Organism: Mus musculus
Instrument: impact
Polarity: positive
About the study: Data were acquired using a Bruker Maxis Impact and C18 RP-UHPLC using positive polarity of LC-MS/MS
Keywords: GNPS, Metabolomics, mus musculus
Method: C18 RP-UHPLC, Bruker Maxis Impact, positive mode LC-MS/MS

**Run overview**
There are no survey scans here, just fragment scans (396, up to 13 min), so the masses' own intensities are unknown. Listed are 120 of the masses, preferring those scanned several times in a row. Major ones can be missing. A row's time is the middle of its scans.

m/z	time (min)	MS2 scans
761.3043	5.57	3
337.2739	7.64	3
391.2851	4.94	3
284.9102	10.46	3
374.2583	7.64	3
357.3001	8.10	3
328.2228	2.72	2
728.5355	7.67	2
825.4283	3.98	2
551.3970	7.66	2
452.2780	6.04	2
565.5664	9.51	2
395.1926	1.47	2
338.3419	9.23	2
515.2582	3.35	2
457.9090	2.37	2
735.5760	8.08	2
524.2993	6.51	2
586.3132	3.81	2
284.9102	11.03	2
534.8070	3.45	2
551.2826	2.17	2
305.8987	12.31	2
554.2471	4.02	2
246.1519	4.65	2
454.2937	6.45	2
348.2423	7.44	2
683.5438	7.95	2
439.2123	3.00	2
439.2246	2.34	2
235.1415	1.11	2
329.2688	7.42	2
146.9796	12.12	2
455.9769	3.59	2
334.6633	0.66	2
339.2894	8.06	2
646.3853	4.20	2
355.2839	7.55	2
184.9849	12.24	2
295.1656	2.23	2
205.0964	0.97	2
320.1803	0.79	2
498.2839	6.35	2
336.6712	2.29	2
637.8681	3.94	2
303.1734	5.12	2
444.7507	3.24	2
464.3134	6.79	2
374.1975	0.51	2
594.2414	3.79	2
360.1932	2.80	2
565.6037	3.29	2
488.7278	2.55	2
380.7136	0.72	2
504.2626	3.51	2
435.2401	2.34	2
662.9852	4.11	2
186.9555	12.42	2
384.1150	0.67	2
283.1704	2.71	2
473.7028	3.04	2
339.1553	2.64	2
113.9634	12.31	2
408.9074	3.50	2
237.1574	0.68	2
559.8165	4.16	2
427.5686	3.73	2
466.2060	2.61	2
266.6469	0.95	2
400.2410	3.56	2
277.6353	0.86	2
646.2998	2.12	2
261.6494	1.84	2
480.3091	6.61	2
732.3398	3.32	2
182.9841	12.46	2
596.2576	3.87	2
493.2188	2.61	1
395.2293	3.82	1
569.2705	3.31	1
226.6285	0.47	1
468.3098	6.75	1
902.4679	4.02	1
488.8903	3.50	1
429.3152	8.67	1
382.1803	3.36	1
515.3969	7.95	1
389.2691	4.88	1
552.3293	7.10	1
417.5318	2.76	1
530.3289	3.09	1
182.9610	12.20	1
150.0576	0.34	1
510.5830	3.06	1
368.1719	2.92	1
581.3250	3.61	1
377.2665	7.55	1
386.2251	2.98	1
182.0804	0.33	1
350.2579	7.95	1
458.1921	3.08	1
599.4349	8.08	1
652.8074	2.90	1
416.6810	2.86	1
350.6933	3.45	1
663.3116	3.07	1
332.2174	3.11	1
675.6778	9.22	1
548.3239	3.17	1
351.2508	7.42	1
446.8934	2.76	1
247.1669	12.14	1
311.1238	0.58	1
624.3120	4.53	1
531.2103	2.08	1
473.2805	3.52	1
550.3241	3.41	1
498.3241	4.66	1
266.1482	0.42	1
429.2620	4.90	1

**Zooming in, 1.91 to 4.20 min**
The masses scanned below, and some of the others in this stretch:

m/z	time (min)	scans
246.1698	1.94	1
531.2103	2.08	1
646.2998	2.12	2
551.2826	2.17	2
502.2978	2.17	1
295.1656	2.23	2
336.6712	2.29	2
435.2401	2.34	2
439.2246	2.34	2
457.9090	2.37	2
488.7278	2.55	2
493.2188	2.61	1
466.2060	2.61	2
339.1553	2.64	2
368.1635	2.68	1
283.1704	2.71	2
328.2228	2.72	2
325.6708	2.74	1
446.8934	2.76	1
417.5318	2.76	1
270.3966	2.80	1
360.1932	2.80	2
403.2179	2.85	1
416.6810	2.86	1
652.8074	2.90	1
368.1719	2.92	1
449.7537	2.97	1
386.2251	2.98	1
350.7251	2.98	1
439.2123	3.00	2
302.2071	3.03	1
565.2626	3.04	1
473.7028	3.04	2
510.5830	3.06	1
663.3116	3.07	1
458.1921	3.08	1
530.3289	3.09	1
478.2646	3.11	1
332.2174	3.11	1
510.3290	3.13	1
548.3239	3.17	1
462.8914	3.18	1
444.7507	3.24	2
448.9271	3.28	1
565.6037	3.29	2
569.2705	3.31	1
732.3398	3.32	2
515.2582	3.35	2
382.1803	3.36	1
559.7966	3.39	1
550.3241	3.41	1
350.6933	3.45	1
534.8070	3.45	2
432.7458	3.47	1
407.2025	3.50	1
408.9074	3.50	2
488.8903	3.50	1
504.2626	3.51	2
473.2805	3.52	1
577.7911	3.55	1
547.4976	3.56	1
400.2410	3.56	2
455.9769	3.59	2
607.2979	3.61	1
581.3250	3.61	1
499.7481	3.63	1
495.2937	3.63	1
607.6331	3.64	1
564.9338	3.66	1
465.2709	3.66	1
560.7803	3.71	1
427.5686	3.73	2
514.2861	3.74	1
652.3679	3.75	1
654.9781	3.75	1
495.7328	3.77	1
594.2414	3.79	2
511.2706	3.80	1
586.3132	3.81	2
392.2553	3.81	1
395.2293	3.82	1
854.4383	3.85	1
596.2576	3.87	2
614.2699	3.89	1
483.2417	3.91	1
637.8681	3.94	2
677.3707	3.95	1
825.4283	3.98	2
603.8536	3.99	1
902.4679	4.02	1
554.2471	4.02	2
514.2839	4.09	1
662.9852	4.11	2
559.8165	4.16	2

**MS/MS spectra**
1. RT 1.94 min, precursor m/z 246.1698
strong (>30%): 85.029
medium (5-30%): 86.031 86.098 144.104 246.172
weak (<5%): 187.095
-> Composition C12H24NO4+; not identified further.
Fragment ions:
  m/z 246.172 C12H24NO4+ precursor
  m/z 187.095 C9H15O4+
  m/z 85.029 C4H5O2+

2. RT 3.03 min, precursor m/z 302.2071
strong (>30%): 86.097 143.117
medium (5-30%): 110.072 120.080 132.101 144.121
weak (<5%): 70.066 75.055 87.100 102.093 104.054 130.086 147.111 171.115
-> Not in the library, but it fragments like ValylIsoleucine (CCC(C)C(NC(=O)C(N)C(C)C)C(=O)O) offset by +71.0371 = +C3H5NO. That gives C14H27N3O4 ([M+H]+). The link is tentative.
Fragment ions:
  m/z 143.117 C7H15N2O+
  m/z 132.101 C6H14NO2+
  m/z 86.097 C5H12N+
  m/z 70.066 C4H8N+

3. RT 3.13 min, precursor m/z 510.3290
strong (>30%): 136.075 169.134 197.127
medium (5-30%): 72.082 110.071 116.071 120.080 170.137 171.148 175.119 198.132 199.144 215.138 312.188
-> Ion C25H44N5O6+, likely [M+H]+ of C25H43N5O6; structure open.
Ranked candidates for C25H43N5O6 [M+H]+:
  CC(C)C(N)C(=O)NC(C(=O)N1CCCC1C(=O)NC(C(=O)N1CCCC1C(=O)O)C(C)C)C(C)C, p=0.47
  CC(C)C(NC(=O)C1CCCN1)C(=O)NC(C(=O)NC(C(=O)N1CCCC1C(=O)O)C(C)C)C(C)C (in silico), p=0.03
  something else, p=0.50
Fragment ions:
  m/z 312.188 C10H26N5O6+
  m/z 215.138 C10H19N2O3+
  m/z 199.144 C10H19N2O2+
  m/z 171.148 C9H19N2O+
  m/z 169.134 C9H17N2O+
  m/z 136.075 C8H10NO+
  m/z 116.071 C5H10NO2+
  m/z 110.071 C5H8N3+
  m/z 72.082 C4H10N+

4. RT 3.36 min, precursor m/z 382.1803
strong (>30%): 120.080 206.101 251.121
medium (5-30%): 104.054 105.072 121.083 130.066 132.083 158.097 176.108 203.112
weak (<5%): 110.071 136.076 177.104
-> Ion C18H28N3O4S+, likely [M+H]+ of C18H27N3O4S; structure open.
Fragment ions:
  m/z 251.121 C13H19N2OS+
  m/z 158.097 C11H12N+
  m/z 136.076 C8H10NO+
  m/z 132.083 C6H14NS+
  m/z 110.071 C5H8N3+

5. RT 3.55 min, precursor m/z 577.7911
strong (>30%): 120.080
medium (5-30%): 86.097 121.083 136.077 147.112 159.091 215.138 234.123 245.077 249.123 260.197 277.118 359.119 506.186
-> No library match. No formula scored well. By mass alone: 159.091 C10H11N2+, 147.112 C6H15N2O2+, 86.097 C5H12N+.

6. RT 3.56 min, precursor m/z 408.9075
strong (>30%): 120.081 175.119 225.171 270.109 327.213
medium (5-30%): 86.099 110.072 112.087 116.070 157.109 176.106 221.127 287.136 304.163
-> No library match. No formula scored well. By mass alone: 116.070 C5H10NO2+.

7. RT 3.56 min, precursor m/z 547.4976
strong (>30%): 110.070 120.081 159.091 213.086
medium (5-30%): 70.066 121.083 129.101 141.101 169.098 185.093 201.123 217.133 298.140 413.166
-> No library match. No formula scored well. By mass alone: 159.091 C10H11N2+, 110.070 C5H8N3+.

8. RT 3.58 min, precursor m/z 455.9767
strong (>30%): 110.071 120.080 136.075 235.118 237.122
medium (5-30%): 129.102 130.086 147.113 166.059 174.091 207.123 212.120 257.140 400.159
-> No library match. No formula scored well. By mass alone: 147.113 C6H15N2O2+, 130.086 C6H12NO2+.

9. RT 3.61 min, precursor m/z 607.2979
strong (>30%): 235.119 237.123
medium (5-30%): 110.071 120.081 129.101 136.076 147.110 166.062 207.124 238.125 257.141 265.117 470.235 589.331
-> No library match. No formula scored well. By mass alone: 136.076 C8H10NO+, 110.071 C5H8N3+.

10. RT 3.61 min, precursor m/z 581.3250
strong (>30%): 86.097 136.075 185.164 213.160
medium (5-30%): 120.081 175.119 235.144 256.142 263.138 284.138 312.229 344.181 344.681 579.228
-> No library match. No formula scored well. By mass alone: 136.075 C8H10NO+, 86.097 C5H12N+.

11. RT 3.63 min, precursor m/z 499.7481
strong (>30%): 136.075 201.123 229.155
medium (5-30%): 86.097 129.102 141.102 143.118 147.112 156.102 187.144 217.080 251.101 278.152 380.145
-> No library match. No formula scored well. By mass alone: 156.102 C8H14NO2+, 147.112 C6H15N2O2+, 143.118 C7H15N2O+, 141.102 C7H13N2O+.

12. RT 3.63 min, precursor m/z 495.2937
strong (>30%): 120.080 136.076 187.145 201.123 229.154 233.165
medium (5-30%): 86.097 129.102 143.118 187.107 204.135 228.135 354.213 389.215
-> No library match. No formula scored well. By mass alone: 143.118 C7H15N2O+, 136.076 C8H10NO+, 86.097 C5H12N+.

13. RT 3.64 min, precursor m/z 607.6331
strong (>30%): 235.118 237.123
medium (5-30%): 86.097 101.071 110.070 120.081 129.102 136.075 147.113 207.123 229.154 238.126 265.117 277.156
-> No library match. No formula scored well. By mass alone: 147.113 C6H15N2O2+, 110.070 C5H8N3+, 101.071 C4H9N2O+, 86.097 C5H12N+.

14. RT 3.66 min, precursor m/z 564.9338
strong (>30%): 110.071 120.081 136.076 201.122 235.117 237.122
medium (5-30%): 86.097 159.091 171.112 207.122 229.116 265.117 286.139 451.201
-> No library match. No formula scored well. By mass alone: 171.112 C8H15N2O2+, 159.091 C10H11N2+, 136.076 C8H10NO+, 110.071 C5H8N3+, 86.097 C5H12N+.

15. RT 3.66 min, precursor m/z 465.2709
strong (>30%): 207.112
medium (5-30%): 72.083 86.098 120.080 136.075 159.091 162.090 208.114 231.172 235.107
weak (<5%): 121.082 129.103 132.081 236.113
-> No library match. Tentative formulas, best first: C23H37N4O6+ 0.19. By mass alone: 159.091 C10H11N2+.

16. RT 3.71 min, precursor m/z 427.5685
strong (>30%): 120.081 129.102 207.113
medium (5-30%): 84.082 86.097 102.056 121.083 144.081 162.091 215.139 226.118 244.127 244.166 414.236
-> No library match. No formula scored well. By mass alone: 144.081 C10H10N+.

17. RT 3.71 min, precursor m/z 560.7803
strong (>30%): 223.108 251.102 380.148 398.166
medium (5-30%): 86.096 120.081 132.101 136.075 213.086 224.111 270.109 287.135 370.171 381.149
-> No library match. No formula scored well. By mass alone: 86.096 C5H12N+.

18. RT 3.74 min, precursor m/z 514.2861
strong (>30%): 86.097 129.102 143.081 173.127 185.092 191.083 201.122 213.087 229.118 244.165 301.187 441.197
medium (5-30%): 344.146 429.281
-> Tentative composition C26H44NO7S+. A better scan would help confirm this.

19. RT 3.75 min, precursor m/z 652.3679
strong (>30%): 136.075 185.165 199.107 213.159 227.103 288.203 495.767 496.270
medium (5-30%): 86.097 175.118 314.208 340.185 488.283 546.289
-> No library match. No formula scored well. By mass alone: 136.075 C8H10NO+, 86.097 C5H12N+.

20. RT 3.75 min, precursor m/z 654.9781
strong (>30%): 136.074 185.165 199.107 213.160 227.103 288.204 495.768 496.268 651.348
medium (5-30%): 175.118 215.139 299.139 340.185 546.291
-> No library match. No formula scored well.

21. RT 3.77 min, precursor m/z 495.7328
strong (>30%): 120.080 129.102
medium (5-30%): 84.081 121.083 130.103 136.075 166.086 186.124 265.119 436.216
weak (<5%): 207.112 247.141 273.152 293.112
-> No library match. No formula scored well. By mass alone: 84.081 C5H10N+.

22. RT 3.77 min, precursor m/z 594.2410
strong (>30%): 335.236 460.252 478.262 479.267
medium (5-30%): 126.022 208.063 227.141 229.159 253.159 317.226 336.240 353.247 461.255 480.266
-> Ion C26H44NO10S2+, likely [M+H]+ of C26H43NO10S2; structure open.
Ranked candidates for C26H43NO10S2 [M+H]+:
  CC(CCC(=O)NCCS(=O)(=O)O)C1CCC2C3C(=O)CC4CC(OS(=O)(=O)O)CCC4(C)C3CC(O)C12C (in silico), p=0.04
  CC(CCC(=O)NCCS(=O)(=O)O)C1CCC2C3C(OS(=O)(=O)O)CC4CC(=O)CCC4(C)C3CC(O)C12C (in silico), p=0.03
  CC(CCC(=O)NCCS(=O)(=O)O)C1CCC2C3C(O)CC4CC(=O)CCC4(C)C3CC(OS(=O)(=O)O)C12C (in silico), p=0.03
  something else, p=0.90
Fragment ions:
  m/z 353.247 C24H33O2+
  m/z 335.236 C24H31O+
  m/z 317.226 C24H29+
  m/z 253.159 C18H21O+
  m/z 229.159 C16H21O+
  m/z 227.141 C16H19O+
  m/z 208.063 C7H14NO4S+
  m/z 126.022 C2H8NO3S+

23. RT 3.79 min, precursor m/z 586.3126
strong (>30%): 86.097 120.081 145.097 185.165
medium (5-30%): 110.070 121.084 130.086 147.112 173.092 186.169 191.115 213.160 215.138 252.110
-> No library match. No formula scored well. By mass alone: 173.092 C7H13N2O3+, 147.112 C6H15N2O2+, 145.097 C6H13N2O2+, 130.086 C6H12NO2+, 110.070 C5H8N3+, 86.097 C5H12N+.

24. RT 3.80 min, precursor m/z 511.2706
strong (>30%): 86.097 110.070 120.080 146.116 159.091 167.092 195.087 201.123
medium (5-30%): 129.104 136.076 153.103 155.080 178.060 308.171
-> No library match. No formula scored well. By mass alone: 159.091 C10H11N2+, 136.076 C8H10NO+, 110.070 C5H8N3+.

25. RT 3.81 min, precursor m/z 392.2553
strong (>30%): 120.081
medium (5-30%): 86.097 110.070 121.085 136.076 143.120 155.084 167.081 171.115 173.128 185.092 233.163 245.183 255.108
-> Tentatively Phe-Ile-Leu, CCC(C)C(NC(=O)C(N)Cc1ccccc1)C(=O)NC(CC(C)C)C(=O)O or a related isomer (C21H33N3O4, [M+H]+). Likely class: Polypeptides.
Fragment ions:
  m/z 233.163 C14H21N2O+
  m/z 185.092 C8H13N2O3+
  m/z 173.128 C8H17N2O2+
  m/z 167.081 C8H11N2O2+
  m/z 136.076 C8H10NO+
  m/z 110.070 C5H8N3+
  m/z 86.097 C5H12N+

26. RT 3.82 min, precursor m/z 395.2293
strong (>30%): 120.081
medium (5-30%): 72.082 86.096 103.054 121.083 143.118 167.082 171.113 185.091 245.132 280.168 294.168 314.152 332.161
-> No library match. No formula scored well. By mass alone: 143.118 C7H15N2O+, 103.054 C8H7+, 86.096 C5H12N+.

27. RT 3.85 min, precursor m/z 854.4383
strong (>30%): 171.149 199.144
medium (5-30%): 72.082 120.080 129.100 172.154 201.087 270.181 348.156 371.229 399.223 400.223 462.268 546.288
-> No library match. No formula scored well. By mass alone: 171.149 C9H19N2O+.

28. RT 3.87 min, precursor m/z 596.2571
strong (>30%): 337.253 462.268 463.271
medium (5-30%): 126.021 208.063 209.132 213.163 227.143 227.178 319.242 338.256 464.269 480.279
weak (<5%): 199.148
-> Tentatively 3-Sulfocholyltaurine, CC(CCC(=O)NCCS(=O)(=O)O)C1CCC2C3C(O)CC4CC(OS(=O)(=O)O)CCC4(C)C3CC(O)C12C or a related isomer (C26H45NO10S2, [M+H]+).
Ranked candidates for C26H45NO10S2 [M+H]+:
  3-Sulfocholyltaurine, CC(CCC(=O)NCCS(=O)(=O)O)C1CCC2C3C(O)CC4CC(OS(=O)(=O)O)CCC4(C)C3CC(O)C12C, p=0.40
  CC(CCC(=O)NCCS(=O)(=O)O)C1CCC2C3C(OS(=O)(=O)O)CC4CC(O)CCC4(C)C3CC(O)C12C, p=0.13
  CC(CCC(=O)NCCS(=O)(=O)O)C1CCC2C3C(OS(=O)(=O)O)C(O)C4CC(O)CCC4(C)C3CCC12C, p=0.06
  something else, p=0.41
Fragment ions:
  m/z 337.253 C24H33O+
  m/z 319.242 C24H31+
  m/z 227.178 C17H23+
  m/z 227.143 C16H19O+
  m/z 213.163 C16H21+
  m/z 209.132 C16H17+
  m/z 208.063 C7H14NO4S+
  m/z 199.148 C15H19+
  m/z 126.021 C2H8NO3S+

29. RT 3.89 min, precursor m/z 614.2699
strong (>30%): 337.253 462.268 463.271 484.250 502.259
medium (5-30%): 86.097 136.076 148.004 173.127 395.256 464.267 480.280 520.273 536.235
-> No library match. No formula scored well. By mass alone: 136.076 C8H10NO+, 86.097 C5H12N+.

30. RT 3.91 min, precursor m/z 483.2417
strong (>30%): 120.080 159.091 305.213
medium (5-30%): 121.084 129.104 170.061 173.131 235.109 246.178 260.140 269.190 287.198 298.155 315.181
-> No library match. No formula scored well. By mass alone: 159.091 C10H11N2+.

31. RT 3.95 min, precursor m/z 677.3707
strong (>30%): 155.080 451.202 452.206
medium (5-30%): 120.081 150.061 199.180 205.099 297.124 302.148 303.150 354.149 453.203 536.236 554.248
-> Ion C33H53N6O7S+, likely [M+H]+ of C33H52N6O7S; structure open.
Fragment ions:
  m/z 554.248 C24H38N6O7S+•
  m/z 354.149 C24H20NO2+
  m/z 199.180 C11H23N2O+
  m/z 155.080 C7H11N2O2+

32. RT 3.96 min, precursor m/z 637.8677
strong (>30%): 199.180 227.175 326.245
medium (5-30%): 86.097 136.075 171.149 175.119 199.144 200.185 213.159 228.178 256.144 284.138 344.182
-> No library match. No formula scored well. By mass alone: 136.075 C8H10NO+, 86.097 C5H12N+.

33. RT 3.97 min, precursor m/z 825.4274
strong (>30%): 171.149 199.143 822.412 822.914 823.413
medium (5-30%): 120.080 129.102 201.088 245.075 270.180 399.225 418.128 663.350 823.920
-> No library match. No formula scored well. By mass alone: 171.149 C9H19N2O+.

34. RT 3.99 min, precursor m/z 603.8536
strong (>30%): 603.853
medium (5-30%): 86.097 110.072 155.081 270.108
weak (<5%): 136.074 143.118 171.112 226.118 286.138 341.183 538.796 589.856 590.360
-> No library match. No formula scored well. By mass alone: 143.118 C7H15N2O+, 86.097 C5H12N+.

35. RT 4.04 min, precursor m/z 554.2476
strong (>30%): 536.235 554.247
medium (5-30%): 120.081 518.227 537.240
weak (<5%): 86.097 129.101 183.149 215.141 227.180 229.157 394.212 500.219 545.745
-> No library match. Tentative formulas, best first: C27H35F3N3O6+ 0.11. Neutral losses: H2O to 536.235.

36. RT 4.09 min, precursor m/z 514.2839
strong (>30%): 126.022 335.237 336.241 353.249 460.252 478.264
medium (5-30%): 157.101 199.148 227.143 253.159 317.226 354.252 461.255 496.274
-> Likely 7-oxo-taurodeoxycholate, CC(CCC(=O)NCCS(=O)(=O)O)C1CCC2C3C(=O)CC4CC(O)CCC4(C)C3CC(O)C12C (C26H43NO7S, [M+H]+).
Ranked candidates for C26H43NO7S [M+H]+:
  7-oxo-taurodeoxycholate, CC(CCC(=O)NCCS(=O)(=O)O)C1CCC2C3C(=O)CC4CC(O)CCC4(C)C3CC(O)C12C, p=0.70
  something else, p=0.30
Fragment ions:
  m/z 460.252 C26H38NO4S+
  m/z 353.249 C21H37O2S+
  m/z 335.237 C24H31O+
  m/z 317.226 C24H29+
  m/z 253.159 C18H21O+
  m/z 227.143 C16H19O+
  m/z 199.148 C15H19+
  m/z 157.101 C12H13+
  m/z 126.022 C2H8NO3S+

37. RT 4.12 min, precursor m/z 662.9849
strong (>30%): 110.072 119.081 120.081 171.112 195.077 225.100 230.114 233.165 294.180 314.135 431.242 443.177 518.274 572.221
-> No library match. No formula scored well. By mass alone: 171.112 C8H15N2O2+, 119.081 C4H11N2O2+.

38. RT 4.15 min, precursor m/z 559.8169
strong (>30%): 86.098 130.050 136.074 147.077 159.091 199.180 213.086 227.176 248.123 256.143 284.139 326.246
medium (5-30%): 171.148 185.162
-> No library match. No formula scored well. By mass alone: 159.091 C10H11N2+, 130.050 C5H8NO3+.

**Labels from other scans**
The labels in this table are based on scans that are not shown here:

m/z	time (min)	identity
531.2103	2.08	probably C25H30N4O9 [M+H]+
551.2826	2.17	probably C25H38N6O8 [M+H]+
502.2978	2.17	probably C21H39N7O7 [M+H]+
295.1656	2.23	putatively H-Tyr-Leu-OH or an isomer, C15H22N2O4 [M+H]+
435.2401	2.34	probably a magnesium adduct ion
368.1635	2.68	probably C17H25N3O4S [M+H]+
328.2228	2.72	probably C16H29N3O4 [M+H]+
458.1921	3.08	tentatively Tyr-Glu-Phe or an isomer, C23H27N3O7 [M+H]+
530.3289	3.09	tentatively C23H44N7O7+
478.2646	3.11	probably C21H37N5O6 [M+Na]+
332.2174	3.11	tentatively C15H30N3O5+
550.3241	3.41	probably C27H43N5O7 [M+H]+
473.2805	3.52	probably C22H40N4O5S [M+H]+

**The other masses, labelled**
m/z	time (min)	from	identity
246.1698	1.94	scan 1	C12H24NO4+
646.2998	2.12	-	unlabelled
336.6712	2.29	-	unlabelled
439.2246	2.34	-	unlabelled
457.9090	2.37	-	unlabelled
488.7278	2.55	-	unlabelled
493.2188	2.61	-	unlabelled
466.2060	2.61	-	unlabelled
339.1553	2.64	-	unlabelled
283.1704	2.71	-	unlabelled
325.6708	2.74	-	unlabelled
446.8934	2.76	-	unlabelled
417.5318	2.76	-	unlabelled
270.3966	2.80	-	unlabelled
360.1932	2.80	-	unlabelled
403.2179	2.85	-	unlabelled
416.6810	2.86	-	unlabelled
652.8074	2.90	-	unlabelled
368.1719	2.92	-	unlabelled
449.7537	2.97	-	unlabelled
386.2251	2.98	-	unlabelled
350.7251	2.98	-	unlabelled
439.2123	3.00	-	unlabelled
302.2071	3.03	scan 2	probably C14H27N3O4 [M+H]+
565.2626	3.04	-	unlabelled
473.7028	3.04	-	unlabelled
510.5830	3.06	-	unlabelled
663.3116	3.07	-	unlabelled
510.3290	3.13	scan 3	probably C25H43N5O6 [M+H]+
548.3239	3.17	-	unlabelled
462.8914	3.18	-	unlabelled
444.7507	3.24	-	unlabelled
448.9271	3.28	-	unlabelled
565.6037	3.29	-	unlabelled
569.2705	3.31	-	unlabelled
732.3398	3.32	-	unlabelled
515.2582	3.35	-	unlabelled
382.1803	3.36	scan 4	probably C18H27N3O4S [M+H]+
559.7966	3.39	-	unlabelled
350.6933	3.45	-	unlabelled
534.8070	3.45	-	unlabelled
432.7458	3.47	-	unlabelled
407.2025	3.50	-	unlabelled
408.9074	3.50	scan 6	unlabelled
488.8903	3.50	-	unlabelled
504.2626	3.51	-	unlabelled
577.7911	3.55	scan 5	unlabelled
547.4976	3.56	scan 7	unlabelled
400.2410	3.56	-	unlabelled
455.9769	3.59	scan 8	unlabelled
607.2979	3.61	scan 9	unlabelled
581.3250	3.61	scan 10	unlabelled
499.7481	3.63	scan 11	unlabelled
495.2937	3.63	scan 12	unlabelled
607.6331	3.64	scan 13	unlabelled
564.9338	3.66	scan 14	unlabelled
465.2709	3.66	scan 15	unlabelled
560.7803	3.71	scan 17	unlabelled
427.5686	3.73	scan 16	unlabelled
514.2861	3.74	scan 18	tentatively C26H44NO7S+
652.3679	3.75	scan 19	unlabelled
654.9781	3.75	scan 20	unlabelled
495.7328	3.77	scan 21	unlabelled
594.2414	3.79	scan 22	probably C26H43NO10S2 [M+H]+
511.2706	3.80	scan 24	unlabelled
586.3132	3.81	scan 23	unlabelled
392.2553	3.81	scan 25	tentatively Phe-Ile-Leu or an isomer, C21H33N3O4 [M+H]+
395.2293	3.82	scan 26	unlabelled
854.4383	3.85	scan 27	unlabelled
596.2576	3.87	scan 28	tentatively 3-Sulfocholyltaurine or an isomer, C26H45NO10S2 [M+H]+
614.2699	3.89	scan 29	unlabelled
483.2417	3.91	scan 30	unlabelled
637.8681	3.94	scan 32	unlabelled
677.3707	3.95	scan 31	probably C33H52N6O7S [M+H]+
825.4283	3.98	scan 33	unlabelled
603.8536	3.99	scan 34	unlabelled
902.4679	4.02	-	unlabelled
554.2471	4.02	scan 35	unlabelled
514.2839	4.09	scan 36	likely 7-oxo-taurodeoxycholate, C26H43NO7S [M+H]+
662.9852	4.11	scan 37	unlabelled
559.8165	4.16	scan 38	unlabelled